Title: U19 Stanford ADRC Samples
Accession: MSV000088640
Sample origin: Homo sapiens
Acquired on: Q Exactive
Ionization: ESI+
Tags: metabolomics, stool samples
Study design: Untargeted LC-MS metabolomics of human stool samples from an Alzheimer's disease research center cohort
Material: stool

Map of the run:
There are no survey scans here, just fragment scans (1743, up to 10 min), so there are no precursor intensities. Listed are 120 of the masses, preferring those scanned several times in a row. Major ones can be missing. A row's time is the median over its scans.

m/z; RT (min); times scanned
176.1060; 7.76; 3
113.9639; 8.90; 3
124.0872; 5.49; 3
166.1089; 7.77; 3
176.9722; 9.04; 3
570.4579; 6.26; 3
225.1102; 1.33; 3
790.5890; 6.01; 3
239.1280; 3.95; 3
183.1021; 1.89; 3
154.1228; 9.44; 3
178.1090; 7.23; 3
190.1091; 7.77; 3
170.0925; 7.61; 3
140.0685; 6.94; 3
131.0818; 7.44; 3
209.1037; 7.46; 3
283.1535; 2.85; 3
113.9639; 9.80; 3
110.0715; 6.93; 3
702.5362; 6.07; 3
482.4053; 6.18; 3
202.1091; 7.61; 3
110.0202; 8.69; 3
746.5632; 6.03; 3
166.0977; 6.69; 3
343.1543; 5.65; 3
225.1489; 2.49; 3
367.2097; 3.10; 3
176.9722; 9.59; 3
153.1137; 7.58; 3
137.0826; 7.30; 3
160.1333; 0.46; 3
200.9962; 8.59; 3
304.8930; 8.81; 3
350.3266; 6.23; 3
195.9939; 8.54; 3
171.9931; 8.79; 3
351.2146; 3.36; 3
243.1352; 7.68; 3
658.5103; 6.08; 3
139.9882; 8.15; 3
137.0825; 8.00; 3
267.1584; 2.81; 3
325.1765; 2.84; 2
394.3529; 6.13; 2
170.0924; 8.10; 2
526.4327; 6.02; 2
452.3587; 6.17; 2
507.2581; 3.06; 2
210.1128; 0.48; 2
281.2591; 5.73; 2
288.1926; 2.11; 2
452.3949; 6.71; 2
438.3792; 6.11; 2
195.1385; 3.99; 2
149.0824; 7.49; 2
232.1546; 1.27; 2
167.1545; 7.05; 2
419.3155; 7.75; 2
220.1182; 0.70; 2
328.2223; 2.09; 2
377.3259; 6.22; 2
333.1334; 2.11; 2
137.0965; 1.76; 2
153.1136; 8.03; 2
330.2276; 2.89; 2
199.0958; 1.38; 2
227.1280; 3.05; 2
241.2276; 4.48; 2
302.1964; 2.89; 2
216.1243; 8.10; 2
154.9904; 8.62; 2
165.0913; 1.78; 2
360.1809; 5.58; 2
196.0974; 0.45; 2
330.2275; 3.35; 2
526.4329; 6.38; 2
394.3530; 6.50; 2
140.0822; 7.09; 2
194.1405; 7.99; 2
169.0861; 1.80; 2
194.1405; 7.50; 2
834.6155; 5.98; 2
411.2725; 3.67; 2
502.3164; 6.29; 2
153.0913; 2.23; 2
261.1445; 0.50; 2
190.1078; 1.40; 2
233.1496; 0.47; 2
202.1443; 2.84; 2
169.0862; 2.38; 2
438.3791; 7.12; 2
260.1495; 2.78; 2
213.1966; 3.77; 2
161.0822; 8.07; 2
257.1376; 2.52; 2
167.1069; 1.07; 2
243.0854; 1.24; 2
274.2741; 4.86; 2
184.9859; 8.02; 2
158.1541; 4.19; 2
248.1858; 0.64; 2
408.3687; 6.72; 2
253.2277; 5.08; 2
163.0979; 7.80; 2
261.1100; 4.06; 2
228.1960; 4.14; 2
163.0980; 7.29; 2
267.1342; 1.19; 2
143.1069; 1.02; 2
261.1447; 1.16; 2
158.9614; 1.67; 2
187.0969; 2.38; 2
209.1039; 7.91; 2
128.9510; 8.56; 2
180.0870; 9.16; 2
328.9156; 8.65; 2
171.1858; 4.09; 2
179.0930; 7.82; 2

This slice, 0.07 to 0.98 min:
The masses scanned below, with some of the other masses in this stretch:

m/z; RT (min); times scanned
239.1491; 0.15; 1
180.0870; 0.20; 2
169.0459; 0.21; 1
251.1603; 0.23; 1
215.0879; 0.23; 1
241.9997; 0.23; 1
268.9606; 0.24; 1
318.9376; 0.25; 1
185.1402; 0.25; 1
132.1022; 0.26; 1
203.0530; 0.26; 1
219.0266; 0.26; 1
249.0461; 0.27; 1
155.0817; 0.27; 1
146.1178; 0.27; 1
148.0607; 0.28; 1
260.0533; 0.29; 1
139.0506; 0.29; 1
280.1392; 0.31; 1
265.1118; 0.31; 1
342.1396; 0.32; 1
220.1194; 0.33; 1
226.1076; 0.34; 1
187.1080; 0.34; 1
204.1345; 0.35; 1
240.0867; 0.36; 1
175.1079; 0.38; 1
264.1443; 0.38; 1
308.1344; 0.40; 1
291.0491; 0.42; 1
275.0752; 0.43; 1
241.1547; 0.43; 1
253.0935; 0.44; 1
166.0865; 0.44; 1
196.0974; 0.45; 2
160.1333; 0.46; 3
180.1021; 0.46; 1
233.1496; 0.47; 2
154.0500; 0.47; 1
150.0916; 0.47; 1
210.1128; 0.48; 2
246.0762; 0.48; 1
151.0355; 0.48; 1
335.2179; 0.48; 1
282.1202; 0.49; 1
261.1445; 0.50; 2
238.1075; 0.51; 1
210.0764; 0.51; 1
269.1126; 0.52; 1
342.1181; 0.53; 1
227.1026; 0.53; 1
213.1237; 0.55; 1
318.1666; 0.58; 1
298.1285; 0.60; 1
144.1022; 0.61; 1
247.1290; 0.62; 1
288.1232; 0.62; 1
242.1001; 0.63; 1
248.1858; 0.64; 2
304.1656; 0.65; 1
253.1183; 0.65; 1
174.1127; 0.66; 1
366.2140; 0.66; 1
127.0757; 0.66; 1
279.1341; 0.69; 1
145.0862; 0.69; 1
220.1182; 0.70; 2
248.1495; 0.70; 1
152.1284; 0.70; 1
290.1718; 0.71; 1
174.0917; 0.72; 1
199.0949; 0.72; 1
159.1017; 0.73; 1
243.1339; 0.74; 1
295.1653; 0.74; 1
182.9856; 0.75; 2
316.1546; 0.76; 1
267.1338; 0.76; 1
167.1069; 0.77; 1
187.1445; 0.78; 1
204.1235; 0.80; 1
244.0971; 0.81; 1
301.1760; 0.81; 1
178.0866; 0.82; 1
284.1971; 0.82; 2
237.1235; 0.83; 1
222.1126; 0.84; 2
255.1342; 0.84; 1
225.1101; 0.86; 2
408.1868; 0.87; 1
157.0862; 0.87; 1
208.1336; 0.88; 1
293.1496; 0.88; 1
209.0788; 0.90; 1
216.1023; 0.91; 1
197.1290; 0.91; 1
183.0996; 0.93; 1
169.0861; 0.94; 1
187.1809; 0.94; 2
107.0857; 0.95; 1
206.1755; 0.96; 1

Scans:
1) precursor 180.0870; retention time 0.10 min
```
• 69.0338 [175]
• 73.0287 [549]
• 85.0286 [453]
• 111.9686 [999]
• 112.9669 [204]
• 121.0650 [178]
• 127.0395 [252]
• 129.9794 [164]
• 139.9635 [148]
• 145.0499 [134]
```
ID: Likely formula C6H10O5 ([M+NH4]+, ion C6H14NO5+).

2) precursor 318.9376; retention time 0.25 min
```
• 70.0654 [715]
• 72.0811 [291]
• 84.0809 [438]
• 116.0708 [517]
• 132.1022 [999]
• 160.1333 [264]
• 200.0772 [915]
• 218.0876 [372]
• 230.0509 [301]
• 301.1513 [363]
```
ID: Low-mass fragments fit 116.0708 C5H10NO2+, 84.0809 C5H10N+, 72.0811 C4H10N+, 70.0654 C4H8N+. Often a marker: 84.0809 (lysine or pipecolate immonium), 70.0654 (proline immonium); isomers are possible.

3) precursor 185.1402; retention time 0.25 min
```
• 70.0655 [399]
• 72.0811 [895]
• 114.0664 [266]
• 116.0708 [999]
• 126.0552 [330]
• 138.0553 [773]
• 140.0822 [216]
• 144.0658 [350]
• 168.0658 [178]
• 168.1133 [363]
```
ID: Best ion formula, uncertain: C8H17N4O+. Another ion of the same compound would help confirm this. Much of the strong signal is not assigned to this ion.

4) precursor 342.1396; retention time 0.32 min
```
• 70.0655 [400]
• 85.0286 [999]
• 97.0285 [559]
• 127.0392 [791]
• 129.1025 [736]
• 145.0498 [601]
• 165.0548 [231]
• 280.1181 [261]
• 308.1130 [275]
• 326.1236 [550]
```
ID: The ion is C12H24NO10+. Estimated probability 0.99.
Peak formulas, by exact mass:
165.0548 C9H9O3+
145.0498 C6H9O4+ (loss of C6H15NO6)
127.0392 C6H7O3+
97.0285 C5H5O2+
85.0286 C4H5O2+

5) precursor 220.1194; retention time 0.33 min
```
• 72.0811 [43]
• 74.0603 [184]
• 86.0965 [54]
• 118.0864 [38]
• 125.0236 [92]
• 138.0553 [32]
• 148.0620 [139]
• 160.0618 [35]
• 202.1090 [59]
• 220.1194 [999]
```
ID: [M+H]+ of C10H13N5O, probably Zeatin, CC(=CCNc1nc[nH]c2ncnc1-2)CO. Estimated probability 0.82. Class: Imidazopyrimidines.
Chance of each structure for C10H13N5O [M+H]+:
82% Zeatin, CC(=CCNc1nc[nH]c2ncnc1-2)CO
18% none of these
Peak formulas, by exact mass:
220.1194 precursor
202.1090 C10H12N5+ (loss of H2O)
160.0618 C7H6N5+ (loss of C3H8O)
148.0620 C6H6N5+ (piece *CNc1nc[nH]c2ncnc1-2)
74.0603 C3H8NO+ (loss of C7H6N4)
72.0811 C4H10N+ (loss of C6H4N4O)

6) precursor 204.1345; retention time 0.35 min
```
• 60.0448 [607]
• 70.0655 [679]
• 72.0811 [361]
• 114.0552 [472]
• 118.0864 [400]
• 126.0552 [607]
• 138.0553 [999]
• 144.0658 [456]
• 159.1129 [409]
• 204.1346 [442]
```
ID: Likely formula C8H17N3O3 ([M+H]+, ion C8H18N3O3+). Estimated probability 0.80. Class: Carboxylic acids and derivatives.
Peak formulas, by exact mass:
204.1346 precursor
159.1129 C7H15N2O2+ (loss of CH3NO)
144.0658 C6H10NO3+ (loss of C2H8N2)
126.0552 C6H8NO2+
118.0864 C5H12NO2+ (loss of C3H6N2O)
114.0552 C5H8NO2+ (loss of C3H10N2O)
72.0811 C4H10N+ (loss of C4H8N2O3)
70.0655 C4H8N+ (loss of C4H10N2O3)
60.0448 C2H6NO+ (loss of C6H12N2O2)

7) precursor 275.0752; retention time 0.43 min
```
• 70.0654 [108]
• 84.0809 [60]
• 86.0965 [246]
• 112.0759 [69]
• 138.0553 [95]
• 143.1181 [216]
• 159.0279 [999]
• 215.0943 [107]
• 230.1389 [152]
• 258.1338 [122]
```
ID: Tentatively Deoxyinosine, O=c1[nH]cnc2c1ncn2C1CC(O)C(CO)O1 (C10H12N4O4, [M+Na]+). Estimated probability 0.70. Class: Purine nucleosides.
Chance of each structure for C10H12N4O4 [M+Na]+:
70% Deoxyinosine, O=c1[nH]cnc2c1ncn2C1CC(O)C(CO)O1
30% none of these
Peak formulas, by exact mass:
159.0279 C5H4N4NaO+ (loss of C5H8O3)
138.0553 C7H8NO2+ (loss of C3H4N3NaO2)
112.0759 C6H10NO+ (loss of C4H2N3NaO3)
84.0809 C5H10N+ (loss of C5H2N3NaO4)
70.0654 C4H8N+

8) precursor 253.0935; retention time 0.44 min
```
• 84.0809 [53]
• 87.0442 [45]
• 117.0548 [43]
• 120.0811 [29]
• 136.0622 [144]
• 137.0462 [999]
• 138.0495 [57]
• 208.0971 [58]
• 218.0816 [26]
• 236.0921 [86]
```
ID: Appears at about the same time as scan 7, and together they fit one molecule, C10H12N4O4, as [M+Na]+ there and [M+H]+ here. That would make the ion C10H13N4O4+.
Chance of each structure for C10H12N4O4 [M+H]+:
17% Deoxyinosine, O=c1[nH]cnc2c1ncn2C1CC(O)C(CO)O1
3% O=c1[nH]cnc2c1ncn2C1COC(CO)C1O
80% none of these
Peak formulas, by exact mass:
137.0462 C5H5N4O+ (loss of C5H8O3)
117.0548 C5H9O3+ (loss of C5H4N4O)
87.0442 C4H7O2+ (loss of C6H6N4O2)
84.0809 C5H10N+ (loss of C5H3N3O4)

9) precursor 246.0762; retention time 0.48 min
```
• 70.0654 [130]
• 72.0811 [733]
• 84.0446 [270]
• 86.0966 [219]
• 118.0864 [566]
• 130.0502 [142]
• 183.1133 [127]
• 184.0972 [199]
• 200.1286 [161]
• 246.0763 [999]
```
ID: Ranked ion formulas (unconfirmed): C13H12NO4+, score 0.54. Top candidate: [M+H]+ of C13H11NO4. Assuming C13H12NO4+: fragments: 130.0502 C5H8NO3+, 84.0446 C4H6NO+.

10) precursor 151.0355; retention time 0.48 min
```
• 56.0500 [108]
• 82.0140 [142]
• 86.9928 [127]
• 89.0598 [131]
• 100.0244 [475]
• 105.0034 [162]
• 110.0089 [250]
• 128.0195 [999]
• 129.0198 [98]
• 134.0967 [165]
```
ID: Probably not a sample metabolite as such: magnesium adduct ion, MgC5H7N2O2+. Estimated probability 0.79.

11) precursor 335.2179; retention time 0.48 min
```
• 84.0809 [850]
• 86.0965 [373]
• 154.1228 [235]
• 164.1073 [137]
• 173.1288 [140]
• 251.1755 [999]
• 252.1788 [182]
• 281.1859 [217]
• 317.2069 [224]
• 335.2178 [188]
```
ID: Likely formula C15H30N2O6 ([M+H]+, ion C15H31N2O6+). Estimated probability 0.96.
Chance of each structure for C15H30N2O6 [M+H]+:
11% CCCC(=O)NCCCCCNCC(=O)C(O)C(O)C(O)CO (in silico)
89% none of these
Peak formulas, by exact mass:
335.2178 precursor
317.2069 C15H29N2O5+ (loss of H2O)
281.1859 C15H25N2O3+ (loss of 3 H2O)
251.1755 C14H23N2O2+
173.1288 C8H17N2O2+ (loss of C7H14O4)
164.1073 C10H14NO+
154.1228 C9H16NO+ (loss of C6H15NO5)
86.0965 C5H12N+
84.0809 C5H10N+

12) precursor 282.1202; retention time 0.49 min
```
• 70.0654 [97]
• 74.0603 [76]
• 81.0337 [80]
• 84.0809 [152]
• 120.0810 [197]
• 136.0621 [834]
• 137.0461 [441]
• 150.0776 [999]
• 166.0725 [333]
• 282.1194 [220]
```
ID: The ion is C11H16N5O4+. Estimated probability 0.97. Class: Purine nucleosides.
Peak formulas, by exact mass:
282.1194 precursor
166.0725 C6H8N5O+ (loss of C5H8O3)
150.0776 C6H8N5+ (loss of C5H8O4)
137.0461 C5H5N4O+ (loss of C6H11NO3)
136.0621 C5H6N5+ (loss of C6H10O4)
120.0810 C8H10N+ (loss of C3H6N4O4)
84.0809 C5H10N+ (loss of C6H6N4O4)
81.0337 C5H5O+
74.0603 C3H8NO+
70.0654 C4H8N+

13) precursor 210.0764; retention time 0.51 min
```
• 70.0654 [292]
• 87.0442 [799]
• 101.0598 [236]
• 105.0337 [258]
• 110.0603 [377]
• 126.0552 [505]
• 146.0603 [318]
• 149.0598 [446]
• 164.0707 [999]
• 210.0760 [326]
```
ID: Likely formula C10H11NO4 ([M+H]+, ion C10H12NO4+). Estimated probability 0.93.
Peak formulas, by exact mass:
210.0760 precursor
164.0707 C9H10NO2+ (loss of CH2O2)
149.0598 C9H9O2+ (loss of CH3NO2)
146.0603 C9H8NO+ (loss of CH2O2 + H2O)
126.0552 C6H8NO2+ (loss of C4H4O2)
110.0603 C6H8NO+ (loss of C4H4O3)
105.0337 C7H5O+ (loss of C3H7NO3)
101.0598 C5H9O2+ (loss of C5H3NO2)
87.0442 C4H7O2+ (loss of C6H5NO2)
70.0654 C4H8N+ (loss of C6H4O4)

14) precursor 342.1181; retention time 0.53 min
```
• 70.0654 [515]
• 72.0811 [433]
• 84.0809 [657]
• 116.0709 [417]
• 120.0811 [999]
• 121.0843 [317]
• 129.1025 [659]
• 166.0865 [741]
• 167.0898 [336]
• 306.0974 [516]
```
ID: Likely formula C15H19NO8 ([M+H]+, ion C15H20NO8+). A better scan would help confirm this. Estimated probability 0.88.
Chance of each structure for C15H19NO8 [M+H]+:
12% O=C(O)C(Cc1ccccc1)NC(=O)C1OC(O)C(O)C(O)C1O (in silico)
3% O=CC(O)C(O)C(O)C(O)C(=O)NC(Cc1ccccc1)C(=O)O (in silico)
85% none of these
Peak formulas, by exact mass:
306.0974 C15H16NO6+ (loss of 2 H2O)
166.0865 C9H12NO2+ (loss of C6H8O6)
120.0811 C8H10N+
116.0709 C5H10NO2+
84.0809 C5H10N+
72.0811 C4H10N+
70.0654 C4H8N+

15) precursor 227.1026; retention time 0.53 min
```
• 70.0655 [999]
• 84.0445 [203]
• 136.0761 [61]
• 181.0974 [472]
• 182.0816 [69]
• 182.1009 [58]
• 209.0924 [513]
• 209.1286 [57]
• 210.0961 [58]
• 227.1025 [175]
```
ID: Likely Cyclo(Pro-Glu), O=C(O)CCC1NC(=O)C2CCCN2C1=O or a close isomer (C10H14N2O4, [M+H]+). Estimated probability 0.73. Class: Carboxylic acids and derivatives.
Peak formulas, by exact mass:
227.1025 precursor
209.0924 C10H13N2O3+ (loss of H2O)
182.0816 C9H12NO3+ (loss of CH3NO)
181.0974 C9H13N2O2+ (loss of CH2O2)
136.0761 C8H10NO+ (loss of C2H5NO3)
84.0445 C4H6NO+ (loss of C6H9NO3)
70.0655 C4H8N+ (loss of C6H7NO4)

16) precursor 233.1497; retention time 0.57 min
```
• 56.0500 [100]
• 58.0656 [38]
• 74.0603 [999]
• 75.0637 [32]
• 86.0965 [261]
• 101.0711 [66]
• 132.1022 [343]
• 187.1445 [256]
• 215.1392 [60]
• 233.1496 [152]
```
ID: Likely formula C10H20N2O4 ([M+H]+, ion C10H21N2O4+). Estimated probability 0.99. Class: Carboxylic acids and derivatives.
Peak formulas, by exact mass:
233.1496 precursor
215.1392 C10H19N2O3+ (loss of H2O)
187.1445 C9H19N2O2+ (loss of CH2O2)
132.1022 C6H14NO2+ (loss of C4H7NO2)
101.0711 C4H9N2O+ (loss of C6H12O3)
86.0965 C5H12N+ (loss of C5H9NO4)
74.0603 C3H8NO+ (loss of C7H13NO3)
56.0500 C3H6N+ (loss of C7H15NO4)

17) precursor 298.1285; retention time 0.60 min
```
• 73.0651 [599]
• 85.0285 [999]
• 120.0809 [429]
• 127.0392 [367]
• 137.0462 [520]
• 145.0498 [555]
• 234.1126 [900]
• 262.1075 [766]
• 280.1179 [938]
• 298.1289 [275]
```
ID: Likely formula C14H19NO6 ([M+H]+, ion C14H20NO6+). Estimated probability 0.92.
Peak formulas, by exact mass:
298.1289 precursor
280.1179 C14H18NO5+ (loss of H2O)
262.1075 C14H16NO4+ (loss of 2 H2O)
234.1126 C13H16NO3+ (loss of CH2O2 + H2O)
145.0498 C6H9O4+ (loss of C8H11NO2)
127.0392 C6H7O3+ (loss of C8H13NO3)
120.0809 C8H10N+ (loss of C6H10O6)
85.0285 C4H5O2+
73.0651 C4H9O+

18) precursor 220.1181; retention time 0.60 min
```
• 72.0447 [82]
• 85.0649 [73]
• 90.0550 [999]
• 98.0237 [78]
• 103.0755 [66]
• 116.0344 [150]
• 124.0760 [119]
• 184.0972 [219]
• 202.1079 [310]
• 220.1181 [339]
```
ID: pantothenic acid, C9H17NO5, [M+H]+, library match (level 2). SMILES CC(C)(CO)C(O)C(=O)NCCC(=O)O. Belongs to Organic oxygen compounds / Organooxygen compounds.
Peak formulas, by exact mass:
220.1181 precursor
202.1079 C9H16NO4+ (loss of H2O)
184.0972 C9H14NO3+ (loss of 2 H2O)
124.0760 C7H10NO+
116.0344 C4H6NO3+ (piece *C(=O)NCCC(=O)O)
103.0755 C5H11O2+ (piece *C(O)C(C)(C)CO)
98.0237 C4H4NO2+
90.0550 C3H8NO2+ (loss of C6H10O3)
85.0649 C5H9O+ (loss of C4H9NO4)
72.0447 C3H6NO+ (loss of C6H12O4)

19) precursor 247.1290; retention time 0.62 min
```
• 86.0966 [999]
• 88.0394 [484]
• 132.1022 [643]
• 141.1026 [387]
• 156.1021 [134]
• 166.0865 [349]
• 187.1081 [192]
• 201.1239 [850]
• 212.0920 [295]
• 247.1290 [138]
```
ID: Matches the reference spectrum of aspartylleucine. Formula C10H18N2O5, ion [M+H]+, structure CC(C)CC(NC(=O)C(N)CC(=O)O)C(=O)O. Regioisomers cannot be ruled out by MS2. (Organic acids and derivatives / Carboxylic acids and derivatives).
Peak formulas, by exact mass:
247.1290 precursor
212.0920 C10H14NO4+ (loss of H2O + NH3)
201.1239 C9H17N2O3+ (loss of CH2O2)
187.1081 C8H15N2O3+ (loss of C2H4O2)
166.0865 C9H12NO2+
156.1021 C8H14NO2+ (loss of C2H5NO3)
141.1026 C7H13N2O+ (loss of C3H6O4)
132.1022 C6H14NO2+ (loss of C4H5NO3)
88.0394 C3H6NO2+ (loss of C7H13NO3)
86.0966 C5H12N+ (loss of C5H7NO5)

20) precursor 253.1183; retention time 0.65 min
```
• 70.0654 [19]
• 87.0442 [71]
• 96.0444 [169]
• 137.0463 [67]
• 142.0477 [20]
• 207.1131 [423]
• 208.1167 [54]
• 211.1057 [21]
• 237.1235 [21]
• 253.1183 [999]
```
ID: The ion is C12H17N2O4+. Estimated probability 1.00.
Peak formulas, by exact mass:
253.1183 precursor
207.1131 C11H15N2O2+ (loss of CH2O2)
96.0444 C5H6NO+ (loss of C7H11NO3)
87.0442 C4H7O2+ (loss of C8H10N2O2)
70.0654 C4H8N+ (loss of C8H9NO4)

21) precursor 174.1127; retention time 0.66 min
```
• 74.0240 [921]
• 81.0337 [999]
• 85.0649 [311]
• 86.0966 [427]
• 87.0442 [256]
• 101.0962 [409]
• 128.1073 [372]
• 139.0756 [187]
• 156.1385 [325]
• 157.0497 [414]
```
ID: Likely formula C8H15NO3 ([M+H]+, ion C8H16NO3+). Estimated probability 0.95. Class: Carboxylic acids and derivatives.
Chance of each structure for C8H15NO3 [M+H]+:
13% 2-amino-4-oxooctanoic acid, CCCCC(=O)CC(N)C(=O)O
5% CC(C)CC(=O)CC(N)C(=O)O (in silico)
82% none of these
Peak formulas, by exact mass:
139.0756 C8H11O2+ (loss of H2O + NH3)
128.1073 C7H14NO+ (loss of CH2O2)
101.0962 C6H13O+ (loss of C2H3NO2)
87.0442 C4H7O2+ (loss of C4H9NO)
86.0966 C5H12N+ (loss of C3H4O3)
85.0649 C5H9O+ (loss of C3H7NO2)
81.0337 C5H5O+
74.0240 C2H4NO2+ (loss of C6H12O)

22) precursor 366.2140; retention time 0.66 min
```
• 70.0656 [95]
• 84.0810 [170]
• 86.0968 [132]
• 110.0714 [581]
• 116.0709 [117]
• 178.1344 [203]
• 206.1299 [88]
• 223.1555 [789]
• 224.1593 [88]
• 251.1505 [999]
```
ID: Tentatively CC(C)CC(NC(=O)C(N)Cc1cnc[nH]1)C(=O)N1CCCC1C(=O)O or a related isomer (C17H27N5O4, [M+H]+). Estimated probability 0.52.
Chance of each structure for C17H27N5O4 [M+H]+:
11% CC(C)CC(NC(=O)C(N)Cc1cnc[nH]1)C(=O)N1CCCC1C(=O)O
4% CCC(C)C(NC(=O)C(N)Cc1cnc[nH]1)C(=O)N1CCCC1C(=O)O
4% CC(C)CC(N)C(=O)NC(Cc1cnc[nH]1)C(=O)N1CCCC1C(=O)O
81% none of these
Peak formulas, by exact mass:
251.1505 C12H19N4O2+ (loss of C5H9NO2)
223.1555 C11H19N4O+ (loss of C6H9NO3)
206.1299 C11H16N3O+ (loss of C6H12N2O3)
178.1344 C10H16N3+ (loss of C7H12N2O4)
116.0709 C5H10NO2+
110.0714 C5H8N3+
86.0968 C5H12N+
84.0810 C5H10N+
70.0656 C4H8N+

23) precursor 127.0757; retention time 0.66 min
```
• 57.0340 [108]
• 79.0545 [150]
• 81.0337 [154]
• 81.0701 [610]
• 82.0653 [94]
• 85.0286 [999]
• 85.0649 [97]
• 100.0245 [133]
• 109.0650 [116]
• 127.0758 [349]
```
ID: The ion is C7H11O2+. Estimated probability 1.00.
Peak formulas, by exact mass:
127.0758 precursor
109.0650 C7H9O+ (loss of H2O)
85.0649 C5H9O+ (loss of C2H2O)
85.0286 C4H5O2+ (loss of C3H6)
81.0701 C6H9+ (loss of CH2O2)
81.0337 C5H5O+ (loss of C2H6O)
79.0545 C6H7+ (loss of CH4O2)
57.0340 C3H5O+ (loss of C4H6O)

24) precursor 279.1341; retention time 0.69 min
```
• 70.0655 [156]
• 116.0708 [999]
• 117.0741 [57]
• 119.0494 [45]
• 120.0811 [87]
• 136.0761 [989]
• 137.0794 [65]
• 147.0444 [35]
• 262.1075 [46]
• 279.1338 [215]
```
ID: tyrosyl-proline, C14H18N2O4, [M+H]+, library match (level 2). SMILES NC(Cc1ccc(O)cc1)C(=O)N1CCCC1C(=O)O. Class: Organic acids and derivatives / Carboxylic acids and derivatives.
Peak formulas, by exact mass:
279.1338 precursor
262.1075 C14H16NO4+ (loss of NH3)
147.0444 C9H7O2+ (loss of C5H12N2O2)
136.0761 C8H10NO+ tyrosine immonium
120.0811 C8H10N+ phenylalanine immonium
119.0494 C8H7O+ (loss of C6H12N2O3)
116.0708 C5H10NO2+ (piece *N1CCCC1C(=O)O)
70.0655 C4H8N+ pyrrolinium (proline/pyrrolidine immonium)

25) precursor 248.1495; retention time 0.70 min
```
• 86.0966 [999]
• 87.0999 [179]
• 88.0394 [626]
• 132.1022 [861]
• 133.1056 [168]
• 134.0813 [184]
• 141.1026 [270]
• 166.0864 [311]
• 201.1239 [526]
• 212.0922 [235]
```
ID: Likely formula C11H21NO5 ([M+H]+, ion C11H22NO5+). Estimated probability 0.92. Class: Carboxylic acids and derivatives.
Peak formulas, by exact mass:
166.0864 C9H12NO2+
134.0813 C5H12NO3+ (loss of C6H10O2)
132.1022 C6H14NO2+ (loss of C5H8O3)
88.0394 C3H6NO2+ (loss of C8H16O3)
86.0966 C5H12N+ (loss of C6H10O5)

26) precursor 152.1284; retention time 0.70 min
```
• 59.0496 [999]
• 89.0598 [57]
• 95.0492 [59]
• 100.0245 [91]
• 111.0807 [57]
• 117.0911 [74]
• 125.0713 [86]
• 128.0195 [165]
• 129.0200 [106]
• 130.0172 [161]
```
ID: Likely formula C6H14O3 ([M+NH4]+, ion C6H18NO3+). Estimated probability 0.93. Class: Organooxygen compounds.
Chance of each structure for C6H14O3 [M+NH4]+:
11% poly(propylene glycol) macromolecule, CC(O)COC(C)CO
7% 1,1'-oxydi-2-propanol, CC(O)COCC(C)O
82% none of these
Peak formulas, by exact mass:
117.0911 C6H13O2+ (loss of H2O + NH3)
89.0598 C4H9O2+
59.0496 C3H7O+

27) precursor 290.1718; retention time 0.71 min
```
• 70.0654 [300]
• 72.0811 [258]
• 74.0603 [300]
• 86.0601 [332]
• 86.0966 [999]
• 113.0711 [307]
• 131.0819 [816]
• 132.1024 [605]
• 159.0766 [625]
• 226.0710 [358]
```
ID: Likely formula C12H23N3O5 ([M+H]+, ion C12H24N3O5+). Estimated probability 0.94.
Chance of each structure for C12H23N3O5 [M+H]+:
14% Gly-Thr-Leu, CC(C)CC(NC(=O)C(NC(=O)CN)C(C)O)C(=O)O
3% Gly-Thr-Ile, CCC(C)C(NC(=O)C(NC(=O)CN)C(C)O)C(=O)O
83% none of these
Peak formulas, by exact mass:
159.0766 C6H11N2O3+ (loss of C6H13NO2)
132.1024 C6H14NO2+ (loss of C6H10N2O3)
131.0819 C5H11N2O2+ (loss of C7H13NO3)
113.0711 C5H9N2O+ (loss of C7H15NO4)
86.0966 C5H12N+
86.0601 C4H8NO+
74.0603 C3H8NO+
72.0811 C4H10N+
70.0654 C4H8N+

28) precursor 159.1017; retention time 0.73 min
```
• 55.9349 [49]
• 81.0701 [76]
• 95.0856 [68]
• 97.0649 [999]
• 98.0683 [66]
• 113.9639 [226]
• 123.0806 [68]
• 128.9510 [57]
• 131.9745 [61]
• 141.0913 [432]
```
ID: Likely formula C8H14O3 ([M+H]+, ion C8H15O3+). Estimated probability 0.94.
Peak formulas, by exact mass:
141.0913 C8H13O2+ (loss of H2O)
123.0806 C8H11O+ (loss of 2 H2O)
97.0649 C6H9O+ (loss of C2H6O2)
95.0856 C7H11+ (loss of CH2O2 + H2O)
81.0701 C6H9+ (loss of C2H6O3)

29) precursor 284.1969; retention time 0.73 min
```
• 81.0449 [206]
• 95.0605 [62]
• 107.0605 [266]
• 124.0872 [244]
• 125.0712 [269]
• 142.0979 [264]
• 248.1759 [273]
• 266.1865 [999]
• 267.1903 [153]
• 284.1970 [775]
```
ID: Likely formula C14H25N3O3 ([M+H]+, ion C14H26N3O3+). Estimated probability 0.96.
Chance of each structure for C14H25N3O3 [M+H]+:
7% CCCCCC(O)CC(=O)NC(CO)Cc1cnc[nH]1 (in silico)
3% CCC(O)CCCCC(=O)NC(CO)Cc1cnc[nH]1 (in silico)
3% O=C(CCCCCCCO)NC(CO)Cc1cnc[nH]1 (in silico)
87% none of these
Peak formulas, by exact mass:
284.1970 precursor
266.1865 C14H24N3O2+ (loss of H2O)
248.1759 C14H22N3O+ (loss of 2 H2O)
142.0979 C6H12N3O+ (loss of C8H14O2)
125.0712 C6H9N2O+ (loss of C8H17NO2)
124.0872 C6H10N3+ (loss of C8H16O3)
107.0605 C6H7N2+ (loss of C8H19NO3)
95.0605 C5H7N2+ (loss of C9H19NO3)
81.0449 C4H5N2+

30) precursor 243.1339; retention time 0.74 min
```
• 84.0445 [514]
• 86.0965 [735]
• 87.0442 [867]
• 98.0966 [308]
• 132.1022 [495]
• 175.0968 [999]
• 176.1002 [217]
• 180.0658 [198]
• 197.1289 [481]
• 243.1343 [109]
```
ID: The ion is C11H19N2O4+. Estimated probability 1.00.
Peak formulas, by exact mass:
243.1343 precursor
197.1289 C10H17N2O2+ (loss of CH2O2)
180.0658 C9H10NO3+
175.0968 C8H15O4+ (loss of C3H4N2)
132.1022 C6H14NO2+ (loss of C5H5NO2)
98.0966 C6H12N+ (loss of C5H7NO4)
87.0442 C4H7O2+ (loss of C7H12N2O2)
86.0965 C5H12N+ (loss of C6H7NO4)
84.0445 C4H6NO+ (loss of C7H13NO3)

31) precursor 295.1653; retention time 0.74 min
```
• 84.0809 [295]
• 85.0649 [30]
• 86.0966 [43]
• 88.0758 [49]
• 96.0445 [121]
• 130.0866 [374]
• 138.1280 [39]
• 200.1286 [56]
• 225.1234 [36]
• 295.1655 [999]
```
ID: The ion is C15H23N2O4+. Estimated probability 0.92. Class: Carboxylic acids and derivatives.
Peak formulas, by exact mass:
295.1655 precursor
225.1234 C11H17N2O3+ (loss of C4H6O)
200.1286 C10H18NO3+ (loss of C5H5NO)
138.1280 C9H16N+ (loss of C6H7NO4)
130.0866 C6H12NO2+ (loss of C9H11NO2)
96.0445 C5H6NO+ (loss of C10H17NO3)
88.0758 C4H10NO+
86.0966 C5H12N+
85.0649 C5H9O+
84.0809 C5H10N+

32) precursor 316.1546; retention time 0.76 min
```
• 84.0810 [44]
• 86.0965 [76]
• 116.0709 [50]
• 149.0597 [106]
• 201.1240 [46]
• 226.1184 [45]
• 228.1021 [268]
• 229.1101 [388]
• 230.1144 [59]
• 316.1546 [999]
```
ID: The ion is C18H22NO4+. Estimated probability 0.94.
Peak formulas, by exact mass:
316.1546 precursor
229.1101 C14H15NO2+•
228.1021 C14H14NO2+ (loss of C4H8O2)
149.0597 C9H9O2+ (loss of C9H13NO2)
116.0709 C5H10NO2+
86.0965 C5H12N+
84.0810 C5H10N+

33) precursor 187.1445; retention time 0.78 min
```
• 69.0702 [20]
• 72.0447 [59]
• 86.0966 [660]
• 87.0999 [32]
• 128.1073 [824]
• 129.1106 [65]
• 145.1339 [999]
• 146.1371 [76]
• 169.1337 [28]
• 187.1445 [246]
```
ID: [M+H]+, C9H18N2O2, CC(=O)NCCCCCNC(C)=O, N-(5-acetamidopentyl)acetamide [level 2] A positional isomer or stereoisomer could give the same spectrum.
Peak formulas, by exact mass:
187.1445 precursor
169.1337 C9H17N2O+ (loss of H2O)
145.1339 C7H17N2O+ (loss of C2H2O)
128.1073 C7H14NO+ (piece *CCCCCNC(C)=O)
86.0966 C5H12N+ (loss of C4H7NO2)
72.0447 C3H6NO+ (loss of C6H13NO)
69.0702 C5H9+ (loss of C4H10N2O2)

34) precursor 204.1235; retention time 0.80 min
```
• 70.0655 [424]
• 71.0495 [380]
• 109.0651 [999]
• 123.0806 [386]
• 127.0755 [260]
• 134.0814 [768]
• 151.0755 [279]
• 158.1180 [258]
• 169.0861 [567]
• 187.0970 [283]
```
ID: The ion is C9H18NO4+. Estimated probability 0.99.
Peak formulas, by exact mass:
187.0970 C9H15O4+ (loss of NH3)
169.0861 C9H13O3+ (loss of H2O + NH3)
158.1180 C8H16NO2+ (loss of CH2O2)
151.0755 C9H11O2+ (loss of 2 H2O + NH3)
134.0814 C5H12NO3+ (loss of C4H6O)
127.0755 C7H11O2+ (loss of C2H7NO2)
123.0806 C8H11O+
109.0651 C7H9O+
71.0495 C4H7O+ (loss of C5H11NO3)
70.0655 C4H8N+ (loss of C5H10O4)

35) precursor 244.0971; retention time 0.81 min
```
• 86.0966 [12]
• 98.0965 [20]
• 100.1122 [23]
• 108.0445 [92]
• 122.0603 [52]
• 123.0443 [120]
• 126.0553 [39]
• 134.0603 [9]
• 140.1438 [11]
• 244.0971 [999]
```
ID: Likely formula C14H13NO3 ([M+H]+, ion C14H14NO3+). Estimated probability 0.80.
Peak formulas, by exact mass:
244.0971 precursor
134.0603 C8H8NO+ (loss of C6H6O2)
126.0553 C6H8NO2+ (loss of C8H6O)
123.0443 C7H7O2+ (loss of C7H7NO)
122.0603 C7H8NO+ (loss of C7H6O2)
108.0445 C6H6NO+ (loss of C8H8O2)

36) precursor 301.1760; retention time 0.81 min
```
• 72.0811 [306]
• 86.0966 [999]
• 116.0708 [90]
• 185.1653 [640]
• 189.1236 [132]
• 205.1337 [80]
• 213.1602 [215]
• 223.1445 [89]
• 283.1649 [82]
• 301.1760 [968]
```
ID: The ion is C14H25N2O5+. Estimated probability 0.98.
Peak formulas, by exact mass:
301.1760 precursor
283.1649 C14H23N2O4+ (loss of H2O)
223.1445 C12H19N2O2+ (loss of C2H6O3)
213.1602 C11H21N2O2+ (loss of C3H4O3)
205.1337 C12H17N2O+
189.1236 C8H17N2O3+ (loss of C6H8O2)
185.1653 C10H21N2O+ (loss of C4H4O4)
116.0708 C5H10NO2+ (loss of C9H15NO3)
86.0966 C5H12N+
72.0811 C4H10N+

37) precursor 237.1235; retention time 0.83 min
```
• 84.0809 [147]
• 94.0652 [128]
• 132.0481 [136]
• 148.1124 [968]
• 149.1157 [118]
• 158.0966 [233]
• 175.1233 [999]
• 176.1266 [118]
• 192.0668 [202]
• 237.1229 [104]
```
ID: The ion is C12H17N2O3+. Estimated probability 0.98.
Chance of each structure for C12H18N2O4 [M+H-H2O]+:
15% pyrraline, NC(CCCCn1c(C=O)ccc1CO)C(=O)O
85% none of these
Peak formulas, by exact mass:
237.1229 precursor
192.0668 C10H10NO3+ (loss of C2H7N)
175.1233 C11H15N2+ (loss of CH2O3)
158.0966 C11H12N+ (loss of CH5NO3)
148.1124 C10H14N+ (loss of C2H3NO3)
94.0652 C6H8N+ (loss of C6H9NO3)
84.0809 C5H10N+ (loss of C7H7NO3)

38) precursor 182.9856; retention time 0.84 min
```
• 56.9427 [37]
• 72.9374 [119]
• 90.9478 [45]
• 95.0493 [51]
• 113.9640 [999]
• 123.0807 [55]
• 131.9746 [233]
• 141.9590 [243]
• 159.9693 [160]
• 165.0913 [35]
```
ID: Reads as inorganic or metal-containing ion. Estimated probability 0.80.

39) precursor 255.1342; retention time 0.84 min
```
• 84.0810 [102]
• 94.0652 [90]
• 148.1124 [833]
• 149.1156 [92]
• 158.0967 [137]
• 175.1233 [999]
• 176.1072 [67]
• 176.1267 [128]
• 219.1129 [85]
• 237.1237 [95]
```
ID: Tentatively pyrraline, NC(CCCCn1c(C=O)ccc1CO)C(=O)O (C12H18N2O4, [M+H]+). Estimated probability 0.69. Class: Carboxylic acids and derivatives.
Chance of each structure for C12H18N2O4 [M+H]+:
69% pyrraline, NC(CCCCn1c(C=O)ccc1CO)C(=O)O
4% NC(CCCCc1cc(CO)[nH]c1C=O)C(=O)O
27% none of these
Peak formulas, by exact mass:
237.1237 C12H17N2O3+ (loss of H2O)
219.1129 C12H15N2O2+ (loss of 2 H2O)
176.1072 C11H14NO+ (loss of CH5NO3)
175.1233 C11H15N2+ (loss of CH4O4)
158.0967 C11H12N+
148.1124 C10H14N+ (loss of C2H5NO4)
94.0652 C6H8N+ (loss of C6H11NO4)
84.0810 C5H10N+ (loss of C7H9NO4)

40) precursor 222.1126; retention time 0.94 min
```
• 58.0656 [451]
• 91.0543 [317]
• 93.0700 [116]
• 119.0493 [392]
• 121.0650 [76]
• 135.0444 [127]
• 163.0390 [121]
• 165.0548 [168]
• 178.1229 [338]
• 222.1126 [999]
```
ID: The ion is C12H16NO3+. Estimated probability 1.00.
Peak formulas, by exact mass:
222.1126 precursor
178.1229 C11H16NO+ (loss of CO2)
165.0548 C9H9O3+ (loss of C3H7N)
163.0390 C9H7O3+ (loss of C3H9N)
135.0444 C8H7O2+ (loss of C4H9NO)
121.0650 C8H9O+ (loss of C4H7NO2)
119.0493 C8H7O+ (loss of C4H9NO2)
93.0700 C7H9+ (loss of C5H7NO3)
91.0543 C7H7+ (loss of C5H9NO3)
58.0656 C3H8N+ (loss of C9H8O3)

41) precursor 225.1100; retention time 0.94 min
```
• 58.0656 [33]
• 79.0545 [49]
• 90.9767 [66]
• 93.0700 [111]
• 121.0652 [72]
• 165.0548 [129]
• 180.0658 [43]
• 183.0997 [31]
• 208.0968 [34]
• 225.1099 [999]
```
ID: Likely formula C10H18O4 ([M+Na]+, ion C10H18NaO4+). A better scan would help confirm this. Estimated probability 0.87.
Peak formulas, by exact mass:
225.1099 precursor
183.0997 C8H16NaO3+ (loss of C2H2O)
121.0652 C8H9O+
93.0700 C7H9+
79.0545 C6H7+

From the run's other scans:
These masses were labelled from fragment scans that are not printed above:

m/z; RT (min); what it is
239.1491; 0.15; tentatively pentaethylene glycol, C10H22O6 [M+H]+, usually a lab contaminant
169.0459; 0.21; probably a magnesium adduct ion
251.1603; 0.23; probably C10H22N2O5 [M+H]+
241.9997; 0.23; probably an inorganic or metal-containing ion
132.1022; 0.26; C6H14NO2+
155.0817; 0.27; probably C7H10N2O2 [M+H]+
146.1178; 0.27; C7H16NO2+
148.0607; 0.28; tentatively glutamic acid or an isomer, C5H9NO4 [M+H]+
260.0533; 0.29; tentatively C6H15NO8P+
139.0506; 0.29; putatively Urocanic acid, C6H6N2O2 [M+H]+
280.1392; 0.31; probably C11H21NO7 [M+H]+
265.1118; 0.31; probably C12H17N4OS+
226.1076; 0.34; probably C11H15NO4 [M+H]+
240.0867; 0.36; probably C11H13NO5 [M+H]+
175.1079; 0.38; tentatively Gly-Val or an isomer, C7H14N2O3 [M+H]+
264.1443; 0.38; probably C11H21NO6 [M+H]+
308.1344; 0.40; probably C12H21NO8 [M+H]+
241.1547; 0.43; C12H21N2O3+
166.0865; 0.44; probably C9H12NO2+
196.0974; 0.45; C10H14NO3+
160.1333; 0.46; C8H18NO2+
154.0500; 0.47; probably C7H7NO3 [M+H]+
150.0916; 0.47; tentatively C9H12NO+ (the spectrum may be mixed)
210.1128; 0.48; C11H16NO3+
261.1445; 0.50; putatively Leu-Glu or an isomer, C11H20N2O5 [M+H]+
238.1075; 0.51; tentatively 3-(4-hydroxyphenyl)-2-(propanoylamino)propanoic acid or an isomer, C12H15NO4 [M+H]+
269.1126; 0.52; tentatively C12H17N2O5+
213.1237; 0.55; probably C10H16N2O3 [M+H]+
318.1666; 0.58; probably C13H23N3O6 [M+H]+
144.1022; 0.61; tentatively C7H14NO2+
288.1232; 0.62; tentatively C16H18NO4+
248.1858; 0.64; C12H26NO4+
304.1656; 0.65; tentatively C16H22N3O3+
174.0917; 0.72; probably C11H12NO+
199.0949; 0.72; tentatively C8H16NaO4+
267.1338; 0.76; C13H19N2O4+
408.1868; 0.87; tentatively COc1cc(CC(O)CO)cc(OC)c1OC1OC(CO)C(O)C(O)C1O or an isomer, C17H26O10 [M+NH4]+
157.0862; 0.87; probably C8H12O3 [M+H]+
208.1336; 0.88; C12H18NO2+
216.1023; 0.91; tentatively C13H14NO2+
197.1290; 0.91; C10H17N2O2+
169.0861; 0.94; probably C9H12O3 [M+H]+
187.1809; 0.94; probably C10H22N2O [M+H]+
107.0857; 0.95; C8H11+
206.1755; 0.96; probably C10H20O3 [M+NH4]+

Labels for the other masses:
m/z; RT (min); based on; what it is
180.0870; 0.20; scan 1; probably C6H10O5 [M+NH4]+
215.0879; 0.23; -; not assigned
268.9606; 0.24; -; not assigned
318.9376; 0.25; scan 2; not assigned
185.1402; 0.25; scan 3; tentatively C8H17N4O+ (the spectrum may be mixed)
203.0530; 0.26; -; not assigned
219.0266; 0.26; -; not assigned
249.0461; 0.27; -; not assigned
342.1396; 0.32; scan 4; C12H24NO10+
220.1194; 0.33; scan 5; likely Zeatin, C10H13N5O [M+H]+
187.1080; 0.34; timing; probably [M+H-NH3]+ of the molecule that gives 204.1345 (C8H17N3O3)
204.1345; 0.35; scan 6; probably C8H17N3O3 [M+H]+
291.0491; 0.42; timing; probably [M+K]+ of the molecule that gives 275.0752 (tentatively Deoxyinosine)
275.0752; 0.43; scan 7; tentatively Deoxyinosine, C10H12N4O4 [M+Na]+
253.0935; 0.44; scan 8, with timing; probably [M+H]+ of the molecule that gives 275.0752 (tentatively Deoxyinosine)
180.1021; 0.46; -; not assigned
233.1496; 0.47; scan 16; probably C10H20N2O4 [M+H]+
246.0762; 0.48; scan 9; not assigned
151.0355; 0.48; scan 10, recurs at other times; probably a magnesium adduct ion (perhaps background, or a peak's tail)
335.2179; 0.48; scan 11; probably C15H30N2O6 [M+H]+
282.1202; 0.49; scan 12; C11H16N5O4+
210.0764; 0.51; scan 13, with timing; probably [M+H-NH3]+ of the molecule that gives 227.1026 (likely Cyclo(Pro-Glu) or an isomer)
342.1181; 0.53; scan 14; probably C15H19NO8 [M+H]+
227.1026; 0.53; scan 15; likely Cyclo(Pro-Glu) or an isomer, C10H14N2O4 [M+H]+
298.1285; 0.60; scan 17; probably C14H19NO6 [M+H]+
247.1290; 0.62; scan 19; putatively aspartylleucine or an isomer, C10H18N2O5 [M+H]+
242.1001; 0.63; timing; probably [M+Na]+ of the molecule that gives 220.1182 (putatively pantothenic acid)
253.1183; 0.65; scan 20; C12H17N2O4+
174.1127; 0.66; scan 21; probably C8H15NO3 [M+H]+
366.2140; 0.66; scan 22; tentatively CC(C)CC(NC(=O)C(N)Cc1cnc[nH]1)C(=O)N1CCCC1C(=O)O or an isomer, C17H27N5O4 [M+H]+
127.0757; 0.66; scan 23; C7H11O2+
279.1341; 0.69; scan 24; putatively tyrosyl-proline, C14H18N2O4 [M+H]+
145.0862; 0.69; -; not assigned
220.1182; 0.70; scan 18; putatively pantothenic acid, C9H17NO5 [M+H]+
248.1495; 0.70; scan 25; probably C11H21NO5 [M+H]+
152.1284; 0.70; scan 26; probably C6H14O3 [M+NH4]+
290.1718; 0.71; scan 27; probably C12H23N3O5 [M+H]+
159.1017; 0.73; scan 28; probably C8H14O3 [M+H]+
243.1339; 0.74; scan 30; C11H19N2O4+
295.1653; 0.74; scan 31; C15H23N2O4+
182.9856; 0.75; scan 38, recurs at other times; probably an inorganic or metal-containing ion (perhaps background, or a peak's tail)
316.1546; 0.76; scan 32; C18H22NO4+
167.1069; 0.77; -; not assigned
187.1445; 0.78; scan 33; putatively N-(5-acetamidopentyl)acetamide, C9H18N2O2 [M+H]+
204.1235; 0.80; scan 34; C9H18NO4+
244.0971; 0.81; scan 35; probably C14H13NO3 [M+H]+
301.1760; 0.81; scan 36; C14H25N2O5+
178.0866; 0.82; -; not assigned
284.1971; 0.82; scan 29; probably C14H25N3O3 [M+H]+
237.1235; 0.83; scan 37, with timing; probably [M+H-H2O]+ of the molecule that gives 255.1342 (tentatively pyrraline)
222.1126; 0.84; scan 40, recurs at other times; C12H16NO3+ (perhaps background, or a peak's tail)
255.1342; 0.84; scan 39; tentatively pyrraline, C12H18N2O4 [M+H]+
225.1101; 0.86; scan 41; probably C10H18O4 [M+Na]+
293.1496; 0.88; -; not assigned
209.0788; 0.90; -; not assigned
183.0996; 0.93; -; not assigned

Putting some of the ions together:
- At 0.35 min, 2 masses probably come from one molecule, C8H17N3O3: 204.1345 [M+H]+ and 187.1080 [M+H-NH3]+.
- At 0.43 min, 3 masses probably come from one molecule, tentatively Deoxyinosine (C10H12N4O4): 275.0752 [M+Na]+, 253.0935 [M+H]+ and 291.0491 [M+K]+.
- At 0.53 min, 2 masses probably come from one molecule, likely Cyclo(Pro-Glu) or an isomer (C10H14N2O4): 227.1026 [M+H]+ and 210.0764 [M+H-NH3]+.
- At 0.70 min, 2 masses probably come from one molecule, putatively pantothenic acid (C9H17NO5): 220.1182 [M+H]+ and 242.1001 [M+Na]+.
- At 0.84 min, 2 masses probably come from one molecule, tentatively pyrraline (C12H18N2O4): 255.1342 [M+H]+ and 237.1235 [M+H-H2O]+.